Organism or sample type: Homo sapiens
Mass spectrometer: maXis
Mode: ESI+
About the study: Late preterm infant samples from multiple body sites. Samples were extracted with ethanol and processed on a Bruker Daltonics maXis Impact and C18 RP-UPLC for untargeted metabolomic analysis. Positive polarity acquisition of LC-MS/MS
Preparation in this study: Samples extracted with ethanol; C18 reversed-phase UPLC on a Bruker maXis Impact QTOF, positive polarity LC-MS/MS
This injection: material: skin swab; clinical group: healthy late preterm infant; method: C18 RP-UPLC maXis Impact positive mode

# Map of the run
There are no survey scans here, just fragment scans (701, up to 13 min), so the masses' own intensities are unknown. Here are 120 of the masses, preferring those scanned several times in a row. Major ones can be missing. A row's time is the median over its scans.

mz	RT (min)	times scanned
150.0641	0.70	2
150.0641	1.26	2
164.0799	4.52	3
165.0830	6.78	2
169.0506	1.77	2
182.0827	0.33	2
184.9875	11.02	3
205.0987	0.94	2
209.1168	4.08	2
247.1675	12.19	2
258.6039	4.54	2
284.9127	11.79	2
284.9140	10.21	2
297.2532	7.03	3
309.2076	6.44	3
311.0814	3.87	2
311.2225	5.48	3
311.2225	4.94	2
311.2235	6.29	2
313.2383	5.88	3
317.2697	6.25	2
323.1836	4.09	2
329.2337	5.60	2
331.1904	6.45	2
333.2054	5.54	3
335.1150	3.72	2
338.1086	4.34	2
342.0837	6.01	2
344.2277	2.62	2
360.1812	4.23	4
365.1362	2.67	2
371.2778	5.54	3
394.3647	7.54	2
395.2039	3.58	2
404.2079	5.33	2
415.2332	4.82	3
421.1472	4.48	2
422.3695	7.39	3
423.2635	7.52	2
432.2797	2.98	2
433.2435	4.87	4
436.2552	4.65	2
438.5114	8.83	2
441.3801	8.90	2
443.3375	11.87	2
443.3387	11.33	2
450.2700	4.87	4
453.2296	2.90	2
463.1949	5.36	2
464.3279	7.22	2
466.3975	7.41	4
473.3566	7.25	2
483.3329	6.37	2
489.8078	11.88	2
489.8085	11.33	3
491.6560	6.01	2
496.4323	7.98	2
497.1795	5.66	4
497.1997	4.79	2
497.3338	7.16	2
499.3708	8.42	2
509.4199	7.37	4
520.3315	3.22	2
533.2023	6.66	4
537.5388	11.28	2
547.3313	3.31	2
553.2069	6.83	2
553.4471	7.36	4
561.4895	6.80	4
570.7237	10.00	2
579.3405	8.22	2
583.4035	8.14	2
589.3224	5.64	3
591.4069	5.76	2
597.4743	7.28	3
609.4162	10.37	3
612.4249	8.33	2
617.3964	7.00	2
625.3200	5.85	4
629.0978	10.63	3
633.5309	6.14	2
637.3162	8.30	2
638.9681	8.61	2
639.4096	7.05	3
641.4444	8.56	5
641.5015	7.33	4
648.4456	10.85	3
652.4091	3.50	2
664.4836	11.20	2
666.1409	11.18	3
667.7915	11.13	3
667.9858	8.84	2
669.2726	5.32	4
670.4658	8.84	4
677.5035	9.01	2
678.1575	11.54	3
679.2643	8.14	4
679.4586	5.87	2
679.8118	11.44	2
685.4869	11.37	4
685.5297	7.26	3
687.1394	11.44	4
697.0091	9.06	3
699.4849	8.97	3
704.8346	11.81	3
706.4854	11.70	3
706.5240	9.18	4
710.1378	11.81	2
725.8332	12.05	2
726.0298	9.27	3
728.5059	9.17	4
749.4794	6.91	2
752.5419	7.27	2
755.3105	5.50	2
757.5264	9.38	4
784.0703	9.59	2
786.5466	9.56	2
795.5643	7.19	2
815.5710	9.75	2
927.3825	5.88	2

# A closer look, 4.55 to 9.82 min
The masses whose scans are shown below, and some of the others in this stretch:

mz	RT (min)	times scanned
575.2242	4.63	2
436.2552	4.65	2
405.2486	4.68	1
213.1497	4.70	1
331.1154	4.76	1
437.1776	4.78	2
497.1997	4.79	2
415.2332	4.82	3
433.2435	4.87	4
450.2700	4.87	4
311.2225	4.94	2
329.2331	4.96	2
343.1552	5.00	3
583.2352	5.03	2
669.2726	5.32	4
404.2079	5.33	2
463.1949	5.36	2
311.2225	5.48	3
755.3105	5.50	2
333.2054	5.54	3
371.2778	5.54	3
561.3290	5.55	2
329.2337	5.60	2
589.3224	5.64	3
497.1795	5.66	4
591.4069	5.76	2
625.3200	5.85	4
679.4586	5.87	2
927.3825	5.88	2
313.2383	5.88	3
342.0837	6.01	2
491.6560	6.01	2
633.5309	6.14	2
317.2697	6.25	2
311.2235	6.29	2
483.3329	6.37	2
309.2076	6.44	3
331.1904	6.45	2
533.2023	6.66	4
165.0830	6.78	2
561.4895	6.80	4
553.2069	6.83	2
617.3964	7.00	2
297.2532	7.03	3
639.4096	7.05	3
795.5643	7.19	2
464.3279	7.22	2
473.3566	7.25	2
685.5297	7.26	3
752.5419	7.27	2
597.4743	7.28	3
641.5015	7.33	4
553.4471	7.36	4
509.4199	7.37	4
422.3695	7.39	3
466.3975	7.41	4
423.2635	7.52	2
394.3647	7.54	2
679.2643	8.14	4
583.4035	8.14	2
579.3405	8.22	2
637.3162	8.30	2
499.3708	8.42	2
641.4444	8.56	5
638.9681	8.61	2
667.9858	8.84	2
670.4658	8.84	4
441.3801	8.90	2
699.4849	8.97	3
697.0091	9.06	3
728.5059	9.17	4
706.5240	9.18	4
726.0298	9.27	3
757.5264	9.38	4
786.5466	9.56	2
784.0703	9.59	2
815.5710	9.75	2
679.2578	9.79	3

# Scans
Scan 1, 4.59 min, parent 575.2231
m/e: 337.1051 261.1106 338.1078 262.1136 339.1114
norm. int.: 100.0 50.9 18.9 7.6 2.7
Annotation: Tentative composition C31H36NaO9+. Confidence 0.60.
Annotated peaks:
- 337.1051: C18H18NaO5+
- 261.1106: C13H18NaO4+

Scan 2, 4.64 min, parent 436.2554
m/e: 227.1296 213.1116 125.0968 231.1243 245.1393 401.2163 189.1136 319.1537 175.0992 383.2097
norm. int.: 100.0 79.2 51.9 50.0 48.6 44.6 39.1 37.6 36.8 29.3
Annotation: Tentative composition C20H38NO9+.
Annotated peaks:
- 401.2163: C20H33O8+ loss of H2O + NH3
- 383.2097: C20H31O7+ loss of 2 H2O + NH3
- 319.1537: C18H23O5+
- 245.1393: C12H21O5+ loss of C8H17NO4
- 231.1243: C11H19O5+
- 227.1296: C12H19O4+
- 213.1116: C11H17O4+
- 189.1136: C9H17O4+
- 175.0992: C8H15O4+
- 125.0968: C8H13O+

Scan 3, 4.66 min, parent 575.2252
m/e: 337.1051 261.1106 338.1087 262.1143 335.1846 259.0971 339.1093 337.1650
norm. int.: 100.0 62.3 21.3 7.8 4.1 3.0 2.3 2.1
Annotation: Tentative composition C31H36NaO9+. Confidence 0.60.
Annotated peaks:
- 337.1051: C18H18NaO5+
- 261.1106: C13H18NaO4+

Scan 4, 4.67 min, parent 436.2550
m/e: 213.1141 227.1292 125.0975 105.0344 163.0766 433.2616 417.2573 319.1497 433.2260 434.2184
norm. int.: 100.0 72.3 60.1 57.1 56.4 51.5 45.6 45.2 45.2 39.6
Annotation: Tentative composition C20H38NO9+.
Annotated peaks:
- 227.1292: C12H19O4+
- 213.1141: C11H17O4+
- 163.0766: C10H11O2+
- 125.0975: C8H13O+
- 105.0344: C7H5O+

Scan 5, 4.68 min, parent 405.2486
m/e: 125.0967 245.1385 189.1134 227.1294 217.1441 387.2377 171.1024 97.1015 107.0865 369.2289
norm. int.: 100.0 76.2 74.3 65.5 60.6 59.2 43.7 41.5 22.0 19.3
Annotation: Tentative composition C20H37O8+.
Annotated peaks:
- 387.2377: C20H35O7+ loss of H2O
- 369.2289: C20H33O6+ loss of 2 H2O
- 245.1385: C12H21O5+ loss of C8H16O3
- 227.1294: C12H19O4+ loss of C8H18O4
- 217.1441: C11H21O4+ loss of C9H16O4
- 189.1134: C9H17O4+
- 171.1024: C9H15O3+
- 125.0967: C8H13O+
- 107.0865: C8H11+
- 97.1015: C7H13+

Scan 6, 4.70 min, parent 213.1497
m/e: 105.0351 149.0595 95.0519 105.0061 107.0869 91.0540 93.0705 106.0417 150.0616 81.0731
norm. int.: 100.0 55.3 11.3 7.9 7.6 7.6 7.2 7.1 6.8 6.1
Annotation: Ion formula C12H21O3+; adduct and structure open. This scan alone may not settle the call. Confidence 0.97.
Annotated peaks:
- 107.0869: C8H11+ loss of C4H10O3
- 105.0351: C7H5O+
- 93.0705: C7H9+ loss of C5H12O3
- 91.0540: C7H7+

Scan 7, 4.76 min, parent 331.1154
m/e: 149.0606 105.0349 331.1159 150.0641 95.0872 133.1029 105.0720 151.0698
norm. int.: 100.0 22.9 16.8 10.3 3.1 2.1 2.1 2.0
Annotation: Ion C16H20NaO6+, likely [M+Na]+ of C16H20O6; structure open. Confidence 0.83.
Possible structures for C16H20O6 [M+Na]+ (probability):
- 2-[2-(2-prop-2-enoyloxyethoxy)ethoxy]ethyl benzoate, C=CC(=O)OCCOCCOCCOC(=O)c1ccccc1 (0.09)
- CCOC(=O)CC1(C2(c3ccccc3)OCCO2)OCCO1 (0.08)
- other (0.83)
Annotated peaks:
- 331.1159: C16H20NaO6+ (precursor)
- 149.0606: C9H9O2+ loss of C7H11NaO4
- 105.0349: C7H5O+

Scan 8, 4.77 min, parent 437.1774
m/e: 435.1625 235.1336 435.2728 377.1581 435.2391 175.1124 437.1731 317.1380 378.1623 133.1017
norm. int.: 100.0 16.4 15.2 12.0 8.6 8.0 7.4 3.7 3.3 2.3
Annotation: Ion C20H30NaO9+, likely [M+Na]+ of C20H30O9; structure open.

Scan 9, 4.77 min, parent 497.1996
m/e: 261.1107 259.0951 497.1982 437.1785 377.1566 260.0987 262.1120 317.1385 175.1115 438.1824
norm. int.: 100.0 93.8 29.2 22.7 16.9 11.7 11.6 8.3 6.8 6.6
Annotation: Ion C22H34NaO11+, likely [M+Na]+ of C22H34O11; structure open. This scan alone may not settle the call. Confidence 0.91.
Annotated peaks:
- 497.1982: C22H34NaO11+ (precursor)
- 437.1785: C20H30NaO9+ loss of C2H4O2
- 377.1566: C18H26NaO7+ loss of C4H8O4
- 317.1385: C16H22NaO5+ loss of C6H12O6
- 261.1107: C13H18NaO4+

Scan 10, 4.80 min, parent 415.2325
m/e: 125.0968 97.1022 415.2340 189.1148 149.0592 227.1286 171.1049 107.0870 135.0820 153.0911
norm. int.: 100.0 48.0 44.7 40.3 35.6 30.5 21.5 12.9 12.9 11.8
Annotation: Ion formula C21H35O8+; adduct and structure open. This scan alone may not settle the call. Confidence 0.92.
Annotated peaks:
- 415.2340: C21H35O8+ (precursor)
- 227.1286: C12H19O4+ loss of C9H16O4
- 189.1148: C9H17O4+
- 153.0911: C9H13O2+
- 149.0592: C9H9O2+
- 135.0820: C9H11O+
- 125.0968: C8H13O+
- 107.0870: C8H11+
- 97.1022: C7H13+

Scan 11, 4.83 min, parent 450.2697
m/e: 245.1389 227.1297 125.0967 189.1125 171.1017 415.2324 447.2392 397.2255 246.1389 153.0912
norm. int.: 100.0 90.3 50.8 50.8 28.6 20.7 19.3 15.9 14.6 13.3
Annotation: Tentative composition C21H40NO9+.
Annotated peaks:
- 415.2324: C21H35O8+ loss of H2O + NH3
- 397.2255: C21H33O7+ loss of 2 H2O + NH3
- 245.1389: C12H21O5+
- 227.1297: C12H19O4+
- 189.1125: C9H17O4+
- 171.1017: C9H15O3+
- 153.0912: C9H13O2+
- 125.0967: C8H13O+

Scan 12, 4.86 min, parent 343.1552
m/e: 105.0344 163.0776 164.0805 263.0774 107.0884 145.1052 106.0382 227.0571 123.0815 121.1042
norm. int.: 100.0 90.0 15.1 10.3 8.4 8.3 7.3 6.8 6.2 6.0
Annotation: Ion formula C20H23O5+; adduct and structure open. This scan alone may not settle the call. Confidence 0.95.
Annotated peaks:
- 163.0776: C10H11O2+ loss of C10H12O3
- 123.0815: C8H11O+
- 105.0344: C7H5O+

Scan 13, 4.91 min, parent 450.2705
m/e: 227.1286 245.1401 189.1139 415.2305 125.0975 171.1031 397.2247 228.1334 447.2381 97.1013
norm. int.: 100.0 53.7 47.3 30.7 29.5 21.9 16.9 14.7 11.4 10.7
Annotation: Tentative composition C21H40NO9+.
Annotated peaks:
- 415.2305: C21H35O8+ loss of H2O + NH3
- 397.2247: C21H33O7+ loss of 2 H2O + NH3
- 245.1401: C12H21O5+
- 227.1286: C12H19O4+
- 189.1139: C9H17O4+
- 171.1031: C9H15O3+
- 125.0975: C8H13O+
- 97.1013: C7H13+

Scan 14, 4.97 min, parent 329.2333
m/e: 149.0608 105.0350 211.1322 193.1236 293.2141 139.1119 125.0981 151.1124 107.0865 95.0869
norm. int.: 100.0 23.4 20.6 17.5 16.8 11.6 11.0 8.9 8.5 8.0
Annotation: A weak lead: FA 18:2;O3, C18H32O5, [M+H]+. Confidence 0.57.
Annotated peaks:
- 293.2141: C18H29O3+ loss of 2 H2O
- 211.1322: C12H19O3+ loss of C6H14O2
- 151.1124: C10H15O+ loss of C8H18O4
- 149.0608: C9H9O2+
- 139.1119: C9H15O+ loss of C9H18O4
- 125.0981: C8H13O+
- 107.0865: C8H11+
- 105.0350: C7H5O+
- 95.0869: C7H11+

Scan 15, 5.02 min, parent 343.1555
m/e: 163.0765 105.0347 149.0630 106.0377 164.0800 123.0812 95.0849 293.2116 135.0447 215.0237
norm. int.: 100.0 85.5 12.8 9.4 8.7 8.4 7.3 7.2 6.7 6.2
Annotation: [M+H]+ of C20H22O5; best candidate, uncertain: Di(propylene glycol) dibenzoate, CC(COCC(C)OC(=O)c1ccccc1)OC(=O)c1ccccc1. Confidence 0.58. Likely class: Benzene and substituted derivatives.
Possible structures for C20H22O5 [M+H]+ (probability):
- Di(propylene glycol) dibenzoate, CC(COCC(C)OC(=O)c1ccccc1)OC(=O)c1ccccc1 (0.58)
- 2-(2-benzoyloxypropoxy)propyl benzoate, CC(COC(=O)c1ccccc1)OCC(C)OC(=O)c1ccccc1 (0.11)
- 3-(3-benzoyloxypropoxy)propyl benzoate, O=C(OCCCOCCCOC(=O)c1ccccc1)c1ccccc1 (0.10)
- 2-(1-benzoyloxypropan-2-yloxy)propyl benzoate, CC(COC(=O)c1ccccc1)OC(C)COC(=O)c1ccccc1 (0.09)
- other (0.12)
Annotated peaks:
- 163.0765: C10H11O2+ loss of C10H12O3
- 135.0447: C8H7O2+
- 123.0812: C8H11O+
- 105.0347: C7H5O+
- 95.0849: C7H11+

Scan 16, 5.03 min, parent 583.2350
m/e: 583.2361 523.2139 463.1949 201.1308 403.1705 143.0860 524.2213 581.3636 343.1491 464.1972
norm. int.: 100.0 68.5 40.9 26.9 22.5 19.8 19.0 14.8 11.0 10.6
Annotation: Ion C26H40NaO13+, likely [M+Na]+ of C26H40O13; structure open. Confidence 0.71.
Annotated peaks:
- 583.2361: C26H40NaO13+ (precursor)
- 523.2139: C24H36NaO11+ loss of C2H4O2
- 201.1308: C14H17O+

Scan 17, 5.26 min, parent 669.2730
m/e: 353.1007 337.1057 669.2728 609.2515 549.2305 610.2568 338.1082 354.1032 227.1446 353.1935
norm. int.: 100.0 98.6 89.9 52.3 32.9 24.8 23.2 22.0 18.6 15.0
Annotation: Tentative composition C30H46NaO15+. Confidence 0.69.
Annotated peaks:
- 669.2728: C30H46NaO15+ (precursor)
- 609.2515: C28H42NaO13+ loss of C2H4O2

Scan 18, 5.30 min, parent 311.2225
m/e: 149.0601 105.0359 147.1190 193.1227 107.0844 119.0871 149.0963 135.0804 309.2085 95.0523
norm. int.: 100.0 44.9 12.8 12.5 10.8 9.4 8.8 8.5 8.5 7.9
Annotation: Tentative composition C18H31O4+. Confidence 0.82.
Annotated peaks:
- 193.1227: C12H17O2+ loss of C6H14O2
- 149.0963: C10H13O+ loss of C8H18O3
- 149.0601: C9H9O2+
- 147.1190: C11H15+ loss of C7H16O4
- 135.0804: C9H11O+ loss of C9H20O3
- 119.0871: C9H11+ loss of C9H20O4
- 107.0844: C8H11+
- 105.0359: C7H5O+

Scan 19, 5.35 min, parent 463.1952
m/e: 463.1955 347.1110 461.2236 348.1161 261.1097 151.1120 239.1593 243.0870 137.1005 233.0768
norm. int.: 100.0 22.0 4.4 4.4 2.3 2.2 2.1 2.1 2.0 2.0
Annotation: Tentative composition C22H32NaO9+. This scan alone may not settle the call. Confidence 0.78.
Annotated peaks:
- 463.1955: C22H32NaO9+ (precursor)
- 347.1110: C16H20NaO7+ loss of C6H12O2
- 261.1097: C13H18NaO4+

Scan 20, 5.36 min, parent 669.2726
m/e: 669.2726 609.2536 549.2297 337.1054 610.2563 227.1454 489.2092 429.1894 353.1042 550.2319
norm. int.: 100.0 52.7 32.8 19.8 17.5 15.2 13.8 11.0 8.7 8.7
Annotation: Tentative composition C30H46NaO15+. Confidence 0.69.
Annotated peaks:
- 669.2726: C30H46NaO15+ (precursor)
- 609.2536: C28H42NaO13+ loss of C2H4O2
- 549.2297: C26H38NaO11+ loss of C4H8O4
- 489.2092: C24H34NaO9+ loss of C6H12O6
- 429.1894: C22H30NaO7+
- 227.1454: C16H19O+

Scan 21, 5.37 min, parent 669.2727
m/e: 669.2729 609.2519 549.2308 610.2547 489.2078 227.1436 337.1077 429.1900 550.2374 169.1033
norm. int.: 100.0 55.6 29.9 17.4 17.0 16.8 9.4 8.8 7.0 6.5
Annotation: Tentative composition C30H46NaO15+. Confidence 0.69.
Annotated peaks:
- 669.2729: C30H46NaO15+ (precursor)
- 609.2519: C28H42NaO13+ loss of C2H4O2
- 489.2078: C24H34NaO9+ loss of C6H12O6
- 429.1900: C22H30NaO7+
- 169.1033: C13H13+

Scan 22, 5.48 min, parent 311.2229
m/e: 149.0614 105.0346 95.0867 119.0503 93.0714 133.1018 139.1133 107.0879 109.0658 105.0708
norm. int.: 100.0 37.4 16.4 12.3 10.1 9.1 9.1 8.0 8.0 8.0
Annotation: Ion formula C18H31O4+; adduct and structure open. This scan alone may not settle the call. Confidence 0.95.
Annotated peaks:
- 149.0614: C9H9O2+
- 139.1133: C9H15O+ loss of C9H16O3
- 133.1018: C10H13+ loss of C8H18O4
- 119.0503: C8H7O+
- 109.0658: C7H9O+
- 107.0879: C8H11+
- 105.0708: C8H9+
- 105.0346: C7H5O+
- 95.0867: C7H11+
- 93.0714: C7H9+

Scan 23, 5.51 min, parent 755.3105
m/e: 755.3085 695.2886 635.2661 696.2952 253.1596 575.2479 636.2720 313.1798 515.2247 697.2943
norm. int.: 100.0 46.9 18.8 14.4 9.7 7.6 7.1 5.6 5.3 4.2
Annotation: Tentative composition C34H52NaO17+. Confidence 0.67.
Annotated peaks:
- 755.3085: C34H52NaO17+ (precursor)
- 695.2886: C32H48NaO15+ loss of C2H4O2
- 575.2479: C28H40NaO11+ loss of C6H12O6
- 515.2247: C26H36NaO9+

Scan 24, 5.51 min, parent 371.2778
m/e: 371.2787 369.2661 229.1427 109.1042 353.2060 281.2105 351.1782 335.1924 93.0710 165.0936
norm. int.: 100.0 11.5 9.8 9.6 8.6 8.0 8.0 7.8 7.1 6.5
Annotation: Tentative composition C21H39O5+. This scan alone may not settle the call.

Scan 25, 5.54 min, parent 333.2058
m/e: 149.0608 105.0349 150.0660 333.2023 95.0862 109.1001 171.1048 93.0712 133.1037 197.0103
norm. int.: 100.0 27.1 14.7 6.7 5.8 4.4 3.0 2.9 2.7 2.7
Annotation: Tentative composition C20H29O4+. This scan alone may not settle the call. Confidence 0.81.
Annotated peaks:
- 149.0608: C9H9O2+ loss of C11H20O2
- 109.1001: C8H13+
- 105.0349: C7H5O+
- 95.0862: C7H11+

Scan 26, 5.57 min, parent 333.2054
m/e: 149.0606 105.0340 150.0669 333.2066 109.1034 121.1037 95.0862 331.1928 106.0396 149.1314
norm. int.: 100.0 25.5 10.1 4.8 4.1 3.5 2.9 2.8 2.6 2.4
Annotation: Tentative composition C20H29O4+. This scan alone may not settle the call. Confidence 0.82.
Annotated peaks:
- 333.2066: C20H29O4+ (precursor)
- 149.0606: C9H9O2+ loss of C11H20O2
- 109.1034: C8H13+
- 105.0340: C7H5O+

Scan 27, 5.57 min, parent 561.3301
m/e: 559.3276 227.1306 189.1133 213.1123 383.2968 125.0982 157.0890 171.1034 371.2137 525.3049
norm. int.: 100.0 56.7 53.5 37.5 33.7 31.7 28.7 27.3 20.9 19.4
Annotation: Tentative composition C28H49O11+. This scan alone may not settle the call.

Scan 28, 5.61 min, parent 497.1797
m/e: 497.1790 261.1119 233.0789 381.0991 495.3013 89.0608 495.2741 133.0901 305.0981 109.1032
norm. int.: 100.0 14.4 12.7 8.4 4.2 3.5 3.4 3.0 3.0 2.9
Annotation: Ion C25H30NaO9+, likely [M+Na]+ of C25H30O9; structure open. This scan alone may not settle the call. Confidence 0.86.
Annotated peaks:
- 497.1790: C25H30NaO9+ (precursor)
- 381.0991: C19H18NaO7+ loss of C6H12O2
- 305.0981: C14H18NaO6+ loss of C11H12O3
- 233.0789: C11H14NaO4+
- 109.1032: C8H13+
- 89.0608: C4H9O2+

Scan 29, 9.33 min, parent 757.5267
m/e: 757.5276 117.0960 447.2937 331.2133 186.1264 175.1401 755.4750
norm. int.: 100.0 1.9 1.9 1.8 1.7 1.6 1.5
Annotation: Tentative composition C42H75N2NaO6P+. This ion alone may not settle the call.

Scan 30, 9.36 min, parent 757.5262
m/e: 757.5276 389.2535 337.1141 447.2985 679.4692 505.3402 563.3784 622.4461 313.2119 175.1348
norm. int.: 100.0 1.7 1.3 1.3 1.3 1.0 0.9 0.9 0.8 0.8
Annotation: Tentative composition C42H75N2NaO6P+. This ion alone may not settle the call.

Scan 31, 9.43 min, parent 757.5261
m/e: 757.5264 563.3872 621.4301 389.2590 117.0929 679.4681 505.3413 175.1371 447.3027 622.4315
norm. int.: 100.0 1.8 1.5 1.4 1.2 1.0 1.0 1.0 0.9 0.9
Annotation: Tentative composition C42H75N2NaO6P+. This ion alone may not settle the call. Confidence 0.86.
Annotated peaks:
- 757.5264: C42H75N2NaO6P+ (precursor)
- 117.0929: C6H13O2+

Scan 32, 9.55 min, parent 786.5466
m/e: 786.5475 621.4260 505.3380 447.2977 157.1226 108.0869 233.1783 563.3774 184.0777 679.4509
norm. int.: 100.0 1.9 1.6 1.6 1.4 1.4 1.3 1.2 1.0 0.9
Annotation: A weak lead: PC O-36:6, C44H78NO7P, [M+Na]+. This ion alone may not settle the call. Confidence 0.64.
Annotated peaks:
- 786.5475: C44H78NNaO7P+ (precursor)
- 233.1783: C12H25O4+
- 184.0777: C12H10NO+
- 157.1226: C9H17O2+

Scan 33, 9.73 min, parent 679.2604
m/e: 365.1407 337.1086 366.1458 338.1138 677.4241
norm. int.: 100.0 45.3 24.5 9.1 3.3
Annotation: Formula candidates: C33H43O15+, score 0.28.

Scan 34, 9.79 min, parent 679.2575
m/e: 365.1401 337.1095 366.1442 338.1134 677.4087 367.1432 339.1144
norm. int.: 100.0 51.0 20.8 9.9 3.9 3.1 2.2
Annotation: Formula candidates: C31H44NaO15+, score 0.10.

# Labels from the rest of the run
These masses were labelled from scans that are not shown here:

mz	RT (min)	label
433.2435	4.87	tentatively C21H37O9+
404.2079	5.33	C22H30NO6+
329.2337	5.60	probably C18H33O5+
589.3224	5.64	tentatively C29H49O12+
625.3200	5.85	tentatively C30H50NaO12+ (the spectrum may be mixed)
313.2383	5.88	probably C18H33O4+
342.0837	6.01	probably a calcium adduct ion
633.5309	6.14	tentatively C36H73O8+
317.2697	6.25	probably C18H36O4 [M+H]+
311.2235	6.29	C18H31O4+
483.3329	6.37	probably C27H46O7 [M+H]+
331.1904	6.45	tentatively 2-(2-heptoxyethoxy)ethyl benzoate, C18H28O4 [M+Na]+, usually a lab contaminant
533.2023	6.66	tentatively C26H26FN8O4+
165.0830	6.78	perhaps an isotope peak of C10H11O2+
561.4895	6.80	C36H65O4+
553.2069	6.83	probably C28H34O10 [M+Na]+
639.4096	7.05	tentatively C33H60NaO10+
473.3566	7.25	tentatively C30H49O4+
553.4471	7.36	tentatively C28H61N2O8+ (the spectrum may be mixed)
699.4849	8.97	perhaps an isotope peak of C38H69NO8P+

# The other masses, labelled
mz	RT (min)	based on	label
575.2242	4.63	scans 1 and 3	tentatively C31H36NaO9+
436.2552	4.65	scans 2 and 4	tentatively C20H38NO9+
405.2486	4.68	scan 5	tentatively C20H37O8+
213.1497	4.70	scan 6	probably C12H21O3+
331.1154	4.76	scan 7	probably C16H20O6 [M+Na]+
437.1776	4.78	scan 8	probably C20H30O9 [M+Na]+
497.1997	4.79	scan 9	probably C22H34O11 [M+Na]+
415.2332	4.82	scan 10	probably C21H35O8+
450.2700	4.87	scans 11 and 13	tentatively C21H40NO9+
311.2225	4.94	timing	probably [M+H-H2O]+ of the molecule that gives 329.2331 (tentatively FA 18:2;O3)
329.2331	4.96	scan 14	tentatively FA 18:2;O3, C18H32O5 [M+H]+
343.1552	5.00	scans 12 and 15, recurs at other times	tentatively Di(propylene glycol) dibenzoate, C20H22O5 [M+H]+, usually a lab contaminant (perhaps background, or a peak's tail)
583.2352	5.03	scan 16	probably C26H40O13 [M+Na]+
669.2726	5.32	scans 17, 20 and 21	tentatively C30H46NaO15+
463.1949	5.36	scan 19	tentatively C22H32NaO9+
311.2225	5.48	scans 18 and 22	tentatively C18H31O4+
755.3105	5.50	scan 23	tentatively C34H52NaO17+
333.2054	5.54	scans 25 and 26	tentatively C20H29O4+
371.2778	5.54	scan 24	tentatively C21H39O5+
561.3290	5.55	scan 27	tentatively C28H49O11+
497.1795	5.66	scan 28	probably C25H30O9 [M+Na]+
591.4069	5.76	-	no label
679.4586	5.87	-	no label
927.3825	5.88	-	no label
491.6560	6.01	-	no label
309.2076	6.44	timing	probably [M+H]+ of the molecule that gives 331.1904 (tentatively 2-(2-heptoxyethoxy)ethyl benzoate), usually a lab contaminant
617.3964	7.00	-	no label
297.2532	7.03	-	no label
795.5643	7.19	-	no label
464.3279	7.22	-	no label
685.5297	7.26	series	likely a PEG-type polymer or detergent, one of a series 44.026 Da apart in neutral mass
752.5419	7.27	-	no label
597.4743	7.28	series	likely a PEG-type polymer or detergent, one of a series 44.026 Da apart in neutral mass
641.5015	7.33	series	likely a PEG-type polymer or detergent, one of a series 44.026 Da apart in neutral mass
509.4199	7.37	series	likely a PEG-type polymer or detergent, one of a series 44.026 Da apart in neutral mass
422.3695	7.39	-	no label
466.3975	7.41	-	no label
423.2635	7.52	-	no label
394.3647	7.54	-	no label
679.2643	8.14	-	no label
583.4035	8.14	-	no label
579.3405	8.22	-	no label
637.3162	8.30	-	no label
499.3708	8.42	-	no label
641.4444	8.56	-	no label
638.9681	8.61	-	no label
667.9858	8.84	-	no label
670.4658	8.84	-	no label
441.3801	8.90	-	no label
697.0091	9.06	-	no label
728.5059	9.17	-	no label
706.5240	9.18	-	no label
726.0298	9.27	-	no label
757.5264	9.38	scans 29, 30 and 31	tentatively C42H75N2NaO6P+
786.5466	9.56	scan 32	tentatively PC O-36:6, C44H78NO7P [M+Na]+
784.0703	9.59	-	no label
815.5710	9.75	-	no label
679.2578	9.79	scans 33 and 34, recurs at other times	no label (perhaps background, or a peak's tail)

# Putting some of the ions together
- At 4.96 min, 2 masses probably come from one molecule, tentatively FA 18:2;O3 (C18H32O5): 329.2331 [M+H]+ and 311.2225 [M+H-H2O]+.
- At 6.45 min, 2 masses probably come from one molecule, tentatively 2-(2-heptoxyethoxy)ethyl benzoate (C18H28O4), usually a lab contaminant: 331.1904 [M+Na]+ and 309.2076 [M+H]+.